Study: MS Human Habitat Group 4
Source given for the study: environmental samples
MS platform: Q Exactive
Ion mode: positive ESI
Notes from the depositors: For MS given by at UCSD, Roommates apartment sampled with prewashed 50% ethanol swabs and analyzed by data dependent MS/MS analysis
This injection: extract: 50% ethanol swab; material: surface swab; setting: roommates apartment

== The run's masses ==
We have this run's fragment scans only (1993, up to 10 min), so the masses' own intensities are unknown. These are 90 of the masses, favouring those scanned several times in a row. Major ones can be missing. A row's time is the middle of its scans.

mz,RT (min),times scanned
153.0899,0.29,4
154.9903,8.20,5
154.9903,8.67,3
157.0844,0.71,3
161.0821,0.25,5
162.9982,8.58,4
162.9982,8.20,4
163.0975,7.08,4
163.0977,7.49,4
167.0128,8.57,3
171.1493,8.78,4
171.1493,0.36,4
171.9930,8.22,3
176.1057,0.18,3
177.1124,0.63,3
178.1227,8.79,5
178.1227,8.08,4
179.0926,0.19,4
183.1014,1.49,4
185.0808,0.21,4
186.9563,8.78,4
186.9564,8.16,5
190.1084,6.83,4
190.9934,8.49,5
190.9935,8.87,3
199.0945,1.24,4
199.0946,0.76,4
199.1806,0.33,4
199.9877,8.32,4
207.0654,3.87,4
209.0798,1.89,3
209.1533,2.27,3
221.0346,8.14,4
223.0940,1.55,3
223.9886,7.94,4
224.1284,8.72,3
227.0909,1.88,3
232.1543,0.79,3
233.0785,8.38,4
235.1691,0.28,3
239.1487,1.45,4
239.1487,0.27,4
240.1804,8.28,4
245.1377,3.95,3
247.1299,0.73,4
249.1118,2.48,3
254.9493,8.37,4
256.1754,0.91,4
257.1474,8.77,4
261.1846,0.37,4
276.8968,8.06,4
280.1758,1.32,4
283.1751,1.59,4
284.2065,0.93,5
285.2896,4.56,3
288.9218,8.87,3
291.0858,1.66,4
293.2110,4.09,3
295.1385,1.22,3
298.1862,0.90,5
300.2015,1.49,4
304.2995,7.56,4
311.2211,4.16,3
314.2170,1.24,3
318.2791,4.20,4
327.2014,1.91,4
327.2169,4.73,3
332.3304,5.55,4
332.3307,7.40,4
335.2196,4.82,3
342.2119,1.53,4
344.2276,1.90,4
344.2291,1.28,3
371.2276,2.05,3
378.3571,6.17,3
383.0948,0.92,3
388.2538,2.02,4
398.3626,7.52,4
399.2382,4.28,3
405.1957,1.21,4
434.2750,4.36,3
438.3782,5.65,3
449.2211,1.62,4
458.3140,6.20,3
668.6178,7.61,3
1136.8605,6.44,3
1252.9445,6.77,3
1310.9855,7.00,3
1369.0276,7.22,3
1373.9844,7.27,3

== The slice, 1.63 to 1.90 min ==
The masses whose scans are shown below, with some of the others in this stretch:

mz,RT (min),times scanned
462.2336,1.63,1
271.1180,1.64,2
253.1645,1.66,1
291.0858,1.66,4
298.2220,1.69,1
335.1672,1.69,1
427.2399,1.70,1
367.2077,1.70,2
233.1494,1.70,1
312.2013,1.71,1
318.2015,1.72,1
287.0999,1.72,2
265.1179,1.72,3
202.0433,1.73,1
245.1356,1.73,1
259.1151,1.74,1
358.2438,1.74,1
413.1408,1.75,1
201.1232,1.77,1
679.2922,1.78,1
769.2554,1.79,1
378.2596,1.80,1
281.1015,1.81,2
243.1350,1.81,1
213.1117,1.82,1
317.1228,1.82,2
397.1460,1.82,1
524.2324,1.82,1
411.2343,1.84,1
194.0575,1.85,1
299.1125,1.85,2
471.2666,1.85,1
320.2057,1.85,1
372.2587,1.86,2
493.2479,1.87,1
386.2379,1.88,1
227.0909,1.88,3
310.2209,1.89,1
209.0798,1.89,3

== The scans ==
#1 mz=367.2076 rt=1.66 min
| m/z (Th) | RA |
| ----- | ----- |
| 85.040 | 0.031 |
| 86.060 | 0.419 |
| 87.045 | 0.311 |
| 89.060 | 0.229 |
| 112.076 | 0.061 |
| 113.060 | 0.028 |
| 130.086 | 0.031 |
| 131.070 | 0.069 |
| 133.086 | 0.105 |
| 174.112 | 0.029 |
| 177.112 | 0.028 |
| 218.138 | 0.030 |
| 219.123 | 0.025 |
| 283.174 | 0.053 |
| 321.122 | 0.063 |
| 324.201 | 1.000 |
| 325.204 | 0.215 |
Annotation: Losses from the precursor: HNCO to 324.201. By mass alone: 131.070 C6H11O3+, 112.076 C6H10NO+, 89.060 C4H9O2+, 87.045 C4H7O2+, 86.060 C4H8NO+. Candidate ion formulas, none certain: C15H31N2O8+ 0.22. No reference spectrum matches.

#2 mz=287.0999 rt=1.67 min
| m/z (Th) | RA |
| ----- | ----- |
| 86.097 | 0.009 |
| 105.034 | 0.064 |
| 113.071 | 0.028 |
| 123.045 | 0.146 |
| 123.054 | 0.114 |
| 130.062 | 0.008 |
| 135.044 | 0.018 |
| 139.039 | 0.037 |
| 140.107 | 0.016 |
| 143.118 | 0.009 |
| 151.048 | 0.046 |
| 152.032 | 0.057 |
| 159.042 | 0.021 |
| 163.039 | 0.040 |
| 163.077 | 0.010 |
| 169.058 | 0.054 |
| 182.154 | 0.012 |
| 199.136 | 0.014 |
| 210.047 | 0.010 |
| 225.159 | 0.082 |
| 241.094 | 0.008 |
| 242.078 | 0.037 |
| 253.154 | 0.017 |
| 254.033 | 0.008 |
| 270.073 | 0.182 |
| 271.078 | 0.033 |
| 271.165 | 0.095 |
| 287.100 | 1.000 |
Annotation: [M+Na]+ of C13H16N2O4; a weak lead is Phenylacetylglutamine, NC(=O)CCC(NC(=O)Cc1ccccc1)C(=O)O or something close to it. Confidence 0.68.
Structure candidates for C13H16N2O4 [M+Na]+, most likely first: Phenylacetylglutamine, NC(=O)CCC(NC(=O)Cc1ccccc1)C(=O)O (0.25); none of these (0.75)
Fragment ions: m/z 287.100 precursor; m/z 270.073 C13H13NNaO4+ loss of NH3; m/z 242.078 C12H13NNaO3+ loss of CH3NO; m/z 241.094 C12H14N2NaO2+ loss of CH2O2; m/z 169.058 C5H10N2NaO3+; m/z 163.039 C9H7O3+; m/z 159.042 C8H8NaO2+; m/z 152.032 C5H7NNaO3+; m/z 151.048 C5H8N2NaO2+; m/z 140.107 C8H14NO+; m/z 139.039 C7H7O3+; m/z 135.044 C8H7O2+; m/z 130.062 C7H9NNa+; m/z 113.071 C5H9N2O+; m/z 105.034 C7H5O+; m/z 86.097 C5H12N+

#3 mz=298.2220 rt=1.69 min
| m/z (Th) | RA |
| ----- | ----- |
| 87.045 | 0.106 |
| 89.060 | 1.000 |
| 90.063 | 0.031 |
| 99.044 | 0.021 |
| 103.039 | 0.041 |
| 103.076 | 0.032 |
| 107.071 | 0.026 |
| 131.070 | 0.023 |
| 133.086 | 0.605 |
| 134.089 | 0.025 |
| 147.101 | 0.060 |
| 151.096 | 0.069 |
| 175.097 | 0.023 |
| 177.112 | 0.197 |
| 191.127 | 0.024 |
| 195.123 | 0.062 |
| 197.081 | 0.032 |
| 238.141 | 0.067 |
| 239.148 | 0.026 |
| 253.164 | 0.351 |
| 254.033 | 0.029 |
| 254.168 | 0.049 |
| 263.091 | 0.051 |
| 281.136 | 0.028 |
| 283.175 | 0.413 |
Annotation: Ion C13H32NO6+, likely [M+NH4]+ of C13H28O6; structure open. Confidence 0.81.
Fragment ions: m/z 253.164 C11H25O6+ loss of C2H7N; m/z 195.123 C8H19O5+; m/z 151.096 C6H15O4+; m/z 147.101 C7H15O3+; m/z 103.039 C4H7O3+; m/z 89.060 C4H9O2+; m/z 87.045 C4H7O2+

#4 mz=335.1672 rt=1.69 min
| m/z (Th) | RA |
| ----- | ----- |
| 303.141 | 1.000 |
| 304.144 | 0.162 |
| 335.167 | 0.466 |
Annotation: Best ion formula, uncertain: C13H28NaO8+. Another ion of the same compound would help confirm this. Confidence 0.56.
Fragment ions: m/z 335.167 precursor; m/z 303.141 C12H24NaO7+ loss of CH4O

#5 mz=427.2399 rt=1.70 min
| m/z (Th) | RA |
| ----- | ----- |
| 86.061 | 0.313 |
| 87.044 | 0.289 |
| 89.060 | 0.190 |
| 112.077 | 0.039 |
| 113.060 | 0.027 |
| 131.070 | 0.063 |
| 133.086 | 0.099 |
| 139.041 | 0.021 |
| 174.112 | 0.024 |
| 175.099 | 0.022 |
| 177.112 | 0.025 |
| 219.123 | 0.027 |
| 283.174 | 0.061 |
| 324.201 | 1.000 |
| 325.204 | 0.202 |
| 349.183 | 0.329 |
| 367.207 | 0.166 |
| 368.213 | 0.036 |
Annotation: By mass alone: 89.060 C4H9O2+, 87.044 C4H7O2+, 86.061 C4H8NO+. No formula scored well. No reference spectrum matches.

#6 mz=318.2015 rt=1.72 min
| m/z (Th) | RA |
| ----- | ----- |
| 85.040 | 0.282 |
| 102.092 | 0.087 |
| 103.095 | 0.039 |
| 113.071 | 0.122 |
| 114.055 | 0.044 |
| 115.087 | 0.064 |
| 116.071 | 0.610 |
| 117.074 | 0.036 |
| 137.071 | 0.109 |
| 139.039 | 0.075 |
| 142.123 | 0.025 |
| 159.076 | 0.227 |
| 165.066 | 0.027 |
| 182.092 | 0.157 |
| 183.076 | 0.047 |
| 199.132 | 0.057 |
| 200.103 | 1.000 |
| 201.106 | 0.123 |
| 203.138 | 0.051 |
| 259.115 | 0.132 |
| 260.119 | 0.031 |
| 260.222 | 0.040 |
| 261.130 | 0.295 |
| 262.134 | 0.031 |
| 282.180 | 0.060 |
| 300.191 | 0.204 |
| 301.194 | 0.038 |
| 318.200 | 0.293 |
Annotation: Best ion formula, uncertain: C14H28N3O5+. Confidence 0.61.
Fragment ions: m/z 318.200 precursor; m/z 300.191 C14H26N3O4+ loss of H2O; m/z 282.180 C14H24N3O3+ loss of 2 H2O; m/z 203.138 C9H19N2O3+; m/z 200.103 C8H14N3O3+; m/z 199.132 C11H19O3+; m/z 159.076 C6H11N2O3+; m/z 139.039 C7H7O3+; m/z 137.071 C7H9N2O+; m/z 116.071 C5H10NO2+; m/z 115.087 C5H11N2O+; m/z 114.055 C5H8NO2+; m/z 113.071 C5H9N2O+; m/z 102.092 C5H12NO+; m/z 85.040 C3H5N2O+

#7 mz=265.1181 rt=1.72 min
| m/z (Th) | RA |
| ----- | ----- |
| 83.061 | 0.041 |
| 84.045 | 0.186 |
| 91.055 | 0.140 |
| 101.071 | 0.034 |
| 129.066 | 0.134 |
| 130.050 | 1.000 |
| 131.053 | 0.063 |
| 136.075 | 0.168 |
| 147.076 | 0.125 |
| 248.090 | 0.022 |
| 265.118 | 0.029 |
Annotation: Elutes with scan 2, and the two masses fit one molecule, C13H16N2O4, as [M+Na]+ there and [M+H]+ here. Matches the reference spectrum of Phenylacetylglutamine. Formula C13H16N2O4, ion [M+H]+, structure NC(=O)CCC(NC(=O)Cc1ccccc1)C(=O)O.
Fragment ions: m/z 265.118 precursor; m/z 147.076 C5H11N2O3+ (*NC(CCC(N)=O)C(=O)O); m/z 136.075 C8H10NO+ (*NC(=O)Cc1ccccc1); m/z 130.050 C5H8NO3+ (*C(CCC(N)=O)C(=O)O); m/z 129.066 C5H9N2O2+; m/z 101.071 C4H9N2O+; m/z 91.055 C7H7+ benzyl/tropylium; m/z 84.045 C4H6NO+; m/z 83.061 C4H7N2+

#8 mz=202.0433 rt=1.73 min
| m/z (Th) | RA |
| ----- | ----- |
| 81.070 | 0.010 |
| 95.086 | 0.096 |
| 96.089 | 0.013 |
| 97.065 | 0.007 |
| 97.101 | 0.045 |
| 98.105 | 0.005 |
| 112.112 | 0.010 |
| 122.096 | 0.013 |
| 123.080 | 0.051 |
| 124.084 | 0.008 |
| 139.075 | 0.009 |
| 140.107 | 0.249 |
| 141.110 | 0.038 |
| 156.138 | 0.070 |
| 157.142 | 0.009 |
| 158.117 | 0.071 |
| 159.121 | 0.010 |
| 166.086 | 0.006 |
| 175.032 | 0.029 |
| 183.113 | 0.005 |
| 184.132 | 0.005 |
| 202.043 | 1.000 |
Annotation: Losses from the precursor: HCN to 175.032. No formula scored well. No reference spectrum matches.

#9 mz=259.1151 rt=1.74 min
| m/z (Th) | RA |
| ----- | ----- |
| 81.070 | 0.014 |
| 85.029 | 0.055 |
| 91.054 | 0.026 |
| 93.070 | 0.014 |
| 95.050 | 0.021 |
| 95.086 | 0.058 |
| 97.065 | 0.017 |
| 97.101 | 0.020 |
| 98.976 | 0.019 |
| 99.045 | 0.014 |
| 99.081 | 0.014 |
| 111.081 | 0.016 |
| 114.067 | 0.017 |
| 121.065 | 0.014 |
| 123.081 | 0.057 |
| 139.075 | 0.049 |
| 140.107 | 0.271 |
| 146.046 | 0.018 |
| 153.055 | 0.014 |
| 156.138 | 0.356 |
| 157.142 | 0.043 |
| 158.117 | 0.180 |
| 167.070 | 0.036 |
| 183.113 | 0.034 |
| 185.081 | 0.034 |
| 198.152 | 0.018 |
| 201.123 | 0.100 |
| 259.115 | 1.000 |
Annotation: By mass alone: 123.081 C8H11O+, 97.101 C7H13+, 95.086 C7H11+, 95.050 C6H7O+, 91.054 C7H7+. No formula scored well. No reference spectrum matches.

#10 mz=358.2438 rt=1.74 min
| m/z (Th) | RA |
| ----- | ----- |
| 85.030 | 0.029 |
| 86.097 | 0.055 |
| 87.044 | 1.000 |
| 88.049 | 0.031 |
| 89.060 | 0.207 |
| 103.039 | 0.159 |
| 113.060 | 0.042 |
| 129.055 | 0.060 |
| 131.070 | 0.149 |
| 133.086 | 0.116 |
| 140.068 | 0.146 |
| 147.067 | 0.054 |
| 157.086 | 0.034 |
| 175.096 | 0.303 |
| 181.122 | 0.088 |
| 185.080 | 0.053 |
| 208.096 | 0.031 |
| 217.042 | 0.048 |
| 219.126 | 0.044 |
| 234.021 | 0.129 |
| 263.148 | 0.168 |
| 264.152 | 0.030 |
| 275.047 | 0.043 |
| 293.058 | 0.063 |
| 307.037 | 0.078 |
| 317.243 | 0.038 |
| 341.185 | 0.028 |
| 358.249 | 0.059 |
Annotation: Best ion formula, uncertain: C15H36NO8+. Another ion of the same compound would help confirm this. Confidence 0.54.
Fragment ions: m/z 263.148 C12H23O6+; m/z 185.080 C9H13O4+; m/z 181.122 C11H17O2+; m/z 175.096 C8H15O4+; m/z 131.070 C6H11O3+; m/z 129.055 C6H9O3+; m/z 113.060 C6H9O2+; m/z 103.039 C4H7O3+; m/z 89.060 C4H9O2+; m/z 87.044 C4H7O2+; m/z 86.097 C5H12N+

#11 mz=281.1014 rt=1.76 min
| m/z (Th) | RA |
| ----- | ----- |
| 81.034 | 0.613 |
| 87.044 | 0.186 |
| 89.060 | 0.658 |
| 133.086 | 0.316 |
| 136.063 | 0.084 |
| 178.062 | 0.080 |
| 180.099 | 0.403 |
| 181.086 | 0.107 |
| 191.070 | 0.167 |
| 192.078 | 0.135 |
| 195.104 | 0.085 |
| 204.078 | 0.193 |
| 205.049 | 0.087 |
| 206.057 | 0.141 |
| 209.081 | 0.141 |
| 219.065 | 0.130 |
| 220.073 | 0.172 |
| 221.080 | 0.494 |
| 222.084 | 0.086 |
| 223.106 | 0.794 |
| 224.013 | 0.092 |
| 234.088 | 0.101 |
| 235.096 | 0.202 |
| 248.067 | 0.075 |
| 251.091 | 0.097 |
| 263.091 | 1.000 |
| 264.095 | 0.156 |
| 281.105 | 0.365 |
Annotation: Ion C14H17O6+, likely [M+H]+ of C14H16O6; structure open. Confidence 0.82.
Fragment ions: m/z 281.105 precursor; m/z 263.091 C14H15O5+ loss of H2O; m/z 251.091 C13H15O5+ loss of CH2O; m/z 235.096 C13H15O4+ loss of CH2O2; m/z 234.088 C13H14O4+•; m/z 221.080 C12H13O4+ loss of C2H4O2; m/z 220.073 C12H12O4+•; m/z 219.065 C12H11O4+ loss of C2H6O2; m/z 209.081 C11H13O4+ loss of C3H4O2; m/z 206.057 C11H10O4+•; m/z 205.049 C11H9O4+ loss of C3H8O2; m/z 204.078 C12H12O3+•; m/z 192.078 C11H12O3+•; m/z 191.070 C11H11O3+ loss of C3H6O3; m/z 181.086 C10H13O3+; m/z 89.060 C4H9O2+; m/z 87.044 C4H7O2+; m/z 81.034 C5H5O+

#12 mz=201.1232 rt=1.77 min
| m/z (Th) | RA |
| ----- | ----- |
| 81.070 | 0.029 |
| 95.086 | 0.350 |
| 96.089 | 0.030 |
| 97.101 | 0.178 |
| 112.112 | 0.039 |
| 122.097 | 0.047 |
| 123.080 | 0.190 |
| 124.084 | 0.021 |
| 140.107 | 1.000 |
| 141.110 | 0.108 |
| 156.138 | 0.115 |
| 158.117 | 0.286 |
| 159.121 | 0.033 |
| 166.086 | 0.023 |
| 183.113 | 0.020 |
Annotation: Best ion formula, uncertain: C9H17N2O3+. This spectrum alone may not be enough to confirm it. Confidence 0.78.
Fragment ions: m/z 158.117 C8H16NO2+ loss of HNCO; m/z 140.107 C8H14NO+ loss of CH3NO2; m/z 123.080 C8H11O+ loss of CH6N2O2; m/z 122.097 C8H12N+ loss of CH5NO3; m/z 97.101 C7H13+; m/z 95.086 C7H11+

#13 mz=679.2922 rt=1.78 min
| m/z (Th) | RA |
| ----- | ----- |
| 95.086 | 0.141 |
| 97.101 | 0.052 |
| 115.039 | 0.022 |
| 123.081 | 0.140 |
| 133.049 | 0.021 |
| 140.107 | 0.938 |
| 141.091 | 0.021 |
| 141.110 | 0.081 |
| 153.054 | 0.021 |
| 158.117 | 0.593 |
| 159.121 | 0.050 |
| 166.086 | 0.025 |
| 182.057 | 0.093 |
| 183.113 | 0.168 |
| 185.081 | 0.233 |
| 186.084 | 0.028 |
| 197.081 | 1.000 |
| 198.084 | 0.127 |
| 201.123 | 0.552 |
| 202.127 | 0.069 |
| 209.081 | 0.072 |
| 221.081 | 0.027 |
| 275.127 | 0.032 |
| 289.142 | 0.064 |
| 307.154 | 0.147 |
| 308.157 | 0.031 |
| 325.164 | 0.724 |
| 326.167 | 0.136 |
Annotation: Candidate ion formulas, none certain: C29H47N2O16+ 0.52. If C29H47N2O16+: peaks explained: 325.164 C17H25O6+, 307.154 C17H23O5+, 289.142 C17H21O4+, 209.081 C11H13O4+, 201.123 C9H17N2O3+, 197.081 C10H13O4+, 185.081 C9H13O4+, 183.113 C9H15N2O2+, 158.117 C8H16NO2+, 140.107 C8H14NO+, 123.081 C8H11O+, 97.101 C7H13+, 95.086 C7H11+. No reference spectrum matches.

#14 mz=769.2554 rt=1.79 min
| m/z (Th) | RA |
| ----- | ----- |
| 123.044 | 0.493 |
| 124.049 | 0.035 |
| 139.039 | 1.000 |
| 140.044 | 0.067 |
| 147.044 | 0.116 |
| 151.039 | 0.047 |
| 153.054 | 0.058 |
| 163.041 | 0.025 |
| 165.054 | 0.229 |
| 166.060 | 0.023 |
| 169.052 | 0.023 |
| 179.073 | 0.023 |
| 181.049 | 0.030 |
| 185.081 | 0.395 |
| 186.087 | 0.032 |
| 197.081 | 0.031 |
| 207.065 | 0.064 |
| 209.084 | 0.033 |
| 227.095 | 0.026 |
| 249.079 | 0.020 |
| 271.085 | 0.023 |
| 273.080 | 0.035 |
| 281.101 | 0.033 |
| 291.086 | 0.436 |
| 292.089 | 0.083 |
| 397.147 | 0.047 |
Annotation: Best ion formula, uncertain: C35H45O19+. Confidence 0.67.
Fragment ions: m/z 291.086 C15H15O6+; m/z 207.065 C11H11O4+; m/z 185.081 C9H13O4+; m/z 165.054 C9H9O3+; m/z 153.054 C8H9O3+; m/z 151.039 C8H7O3+; m/z 147.044 C9H7O2+; m/z 139.039 C7H7O3+; m/z 123.044 C7H7O2+

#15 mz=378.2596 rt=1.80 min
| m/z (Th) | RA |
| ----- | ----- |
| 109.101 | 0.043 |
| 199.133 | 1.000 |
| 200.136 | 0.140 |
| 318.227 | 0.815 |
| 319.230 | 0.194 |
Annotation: Candidate ion formulas, none certain: C17H36N3O6+ 0.08. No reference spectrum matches.

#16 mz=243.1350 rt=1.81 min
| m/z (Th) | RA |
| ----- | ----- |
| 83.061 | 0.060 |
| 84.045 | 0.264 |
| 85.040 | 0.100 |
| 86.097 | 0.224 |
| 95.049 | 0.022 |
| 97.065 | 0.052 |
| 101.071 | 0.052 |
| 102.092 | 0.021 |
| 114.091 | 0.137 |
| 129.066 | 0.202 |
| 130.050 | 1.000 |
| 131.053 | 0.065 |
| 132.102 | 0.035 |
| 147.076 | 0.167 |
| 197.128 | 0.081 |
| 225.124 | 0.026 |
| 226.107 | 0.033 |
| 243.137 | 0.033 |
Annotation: Ion C11H19N2O4+, likely [M+H]+ of C11H18N2O4; structure open. Confidence 0.72.
Fragment ions: m/z 197.128 C10H17N2O2+ loss of CH2O2; m/z 147.076 C5H11N2O3+ loss of C6H8O; m/z 130.050 C5H8NO3+; m/z 129.066 C5H9N2O2+; m/z 114.091 C6H12NO+; m/z 101.071 C4H9N2O+; m/z 97.065 C6H9O+; m/z 86.097 C5H12N+; m/z 85.040 C3H5N2O+; m/z 84.045 C4H6NO+; m/z 83.061 C4H7N2+

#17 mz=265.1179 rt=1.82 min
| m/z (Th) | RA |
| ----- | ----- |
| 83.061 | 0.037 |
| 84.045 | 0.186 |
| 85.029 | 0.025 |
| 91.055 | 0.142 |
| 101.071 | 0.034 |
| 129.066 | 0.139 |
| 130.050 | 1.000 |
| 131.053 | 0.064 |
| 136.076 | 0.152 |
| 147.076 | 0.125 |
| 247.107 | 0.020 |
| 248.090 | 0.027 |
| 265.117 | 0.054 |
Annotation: Elutes with scan 2, and together they fit one molecule, C13H16N2O4, as [M+Na]+ there and [M+H]+ here. [M+H]+ of Phenylacetylglutamine (C13H16N2O4); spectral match. N(C(=O)Cc1ccccc1)C(CCC(N)=O)C(=O)O Isomers are not excluded.
Fragment ions: m/z 265.117 precursor; m/z 248.090 C13H14NO4+ loss of NH3; m/z 247.107 C13H15N2O3+ loss of H2O; m/z 147.076 C5H11N2O3+ (*NC(CCC(N)=O)C(=O)O); m/z 136.076 C8H10NO+ (*NC(=O)Cc1ccccc1); m/z 130.050 C5H8NO3+ (*C(CCC(N)=O)C(=O)O); m/z 129.066 C5H9N2O2+; m/z 101.071 C4H9N2O+; m/z 91.055 C7H7+ benzyl/tropylium; m/z 84.045 C4H6NO+; m/z 83.061 C4H7N2+

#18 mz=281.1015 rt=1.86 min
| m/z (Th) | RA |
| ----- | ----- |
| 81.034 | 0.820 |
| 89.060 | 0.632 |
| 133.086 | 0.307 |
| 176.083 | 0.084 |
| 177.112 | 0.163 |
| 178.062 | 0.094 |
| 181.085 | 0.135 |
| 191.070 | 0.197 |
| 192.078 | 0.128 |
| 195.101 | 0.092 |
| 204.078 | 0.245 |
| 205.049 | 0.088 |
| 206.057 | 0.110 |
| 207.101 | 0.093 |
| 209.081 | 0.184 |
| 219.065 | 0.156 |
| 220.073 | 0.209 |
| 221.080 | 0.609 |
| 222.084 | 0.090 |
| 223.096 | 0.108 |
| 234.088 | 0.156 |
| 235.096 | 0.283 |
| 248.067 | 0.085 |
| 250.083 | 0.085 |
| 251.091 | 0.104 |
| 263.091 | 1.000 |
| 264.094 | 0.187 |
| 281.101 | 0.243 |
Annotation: The ion is C14H17O6+. Confidence 0.99.
Fragment ions: m/z 281.101 precursor; m/z 263.091 C14H15O5+ loss of H2O; m/z 251.091 C13H15O5+ loss of CH2O; m/z 235.096 C13H15O4+ loss of CH2O2; m/z 234.088 C13H14O4+•; m/z 223.096 C12H15O4+ loss of C2H2O2; m/z 221.080 C12H13O4+ loss of C2H4O2; m/z 220.073 C12H12O4+•; m/z 219.065 C12H11O4+ loss of C2H6O2; m/z 209.081 C11H13O4+ loss of C3H4O2; m/z 207.101 C12H15O3+ loss of C2H2O3; m/z 206.057 C11H10O4+•; m/z 205.049 C11H9O4+ loss of C3H8O2; m/z 204.078 C12H12O3+•; m/z 195.101 C11H15O3+ loss of C3H2O3; m/z 192.078 C11H12O3+•; m/z 191.070 C11H11O3+ loss of C3H6O3; m/z 181.085 C10H13O3+; m/z 89.060 C4H9O2+; m/z 81.034 C5H5O+

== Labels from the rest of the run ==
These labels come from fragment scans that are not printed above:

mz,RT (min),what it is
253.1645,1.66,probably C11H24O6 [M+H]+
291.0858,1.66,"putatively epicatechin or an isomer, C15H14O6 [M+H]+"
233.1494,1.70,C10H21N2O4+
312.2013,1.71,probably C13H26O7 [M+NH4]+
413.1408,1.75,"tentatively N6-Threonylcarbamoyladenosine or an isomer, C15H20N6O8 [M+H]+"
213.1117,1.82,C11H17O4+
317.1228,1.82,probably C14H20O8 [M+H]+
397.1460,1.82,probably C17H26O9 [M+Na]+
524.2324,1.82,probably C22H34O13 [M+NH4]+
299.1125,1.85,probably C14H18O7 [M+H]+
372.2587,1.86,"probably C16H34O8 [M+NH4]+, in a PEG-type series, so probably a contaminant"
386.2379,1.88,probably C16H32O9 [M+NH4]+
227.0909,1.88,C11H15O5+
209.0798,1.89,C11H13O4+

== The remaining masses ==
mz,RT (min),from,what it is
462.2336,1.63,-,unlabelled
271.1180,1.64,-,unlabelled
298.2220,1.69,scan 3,probably C13H28O6 [M+NH4]+
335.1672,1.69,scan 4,tentatively C13H28NaO8+
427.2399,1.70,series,"probably an ethoxylated polymer, in a series 44.026 Da apart in neutral mass"
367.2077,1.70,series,"probably an ethoxylated polymer, in a series 44.026 Da apart in neutral mass"
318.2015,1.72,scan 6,tentatively C14H28N3O5+
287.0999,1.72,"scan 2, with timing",probably [M+Na]+ of the molecule that gives 265.1179 (putatively Phenylacetylglutamine)
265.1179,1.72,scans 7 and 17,"putatively Phenylacetylglutamine, C13H16N2O4 [M+H]+"
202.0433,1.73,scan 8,unlabelled
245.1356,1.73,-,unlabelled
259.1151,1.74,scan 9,unlabelled
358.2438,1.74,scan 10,"tentatively C15H36NO8+, in a PEG-type series, so probably a contaminant"
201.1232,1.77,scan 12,tentatively C9H17N2O3+
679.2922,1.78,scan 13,unlabelled
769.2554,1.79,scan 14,tentatively C35H45O19+
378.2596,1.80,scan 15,unlabelled
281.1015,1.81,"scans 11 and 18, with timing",probably [M+H-2H2O]+ of the molecule that gives 317.1228 (C14H20O8)
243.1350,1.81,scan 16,probably C11H18N2O4 [M+H]+
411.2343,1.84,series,"probably an ethoxylated polymer, in a series 44.026 Da apart in neutral mass"
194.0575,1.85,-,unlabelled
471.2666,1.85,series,"probably an ethoxylated polymer, in a series 44.026 Da apart in neutral mass"
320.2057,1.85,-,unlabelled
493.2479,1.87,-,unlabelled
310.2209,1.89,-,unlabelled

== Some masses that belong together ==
- At 1.72 min, 2 masses probably come from one molecule, putatively Phenylacetylglutamine (C13H16N2O4): 265.1179 [M+H]+ and 287.0999 [M+Na]+.
- At 1.82 min, 2 masses probably come from one molecule, C14H20O8: 317.1228 [M+H]+ and 281.1015 [M+H-2H2O]+.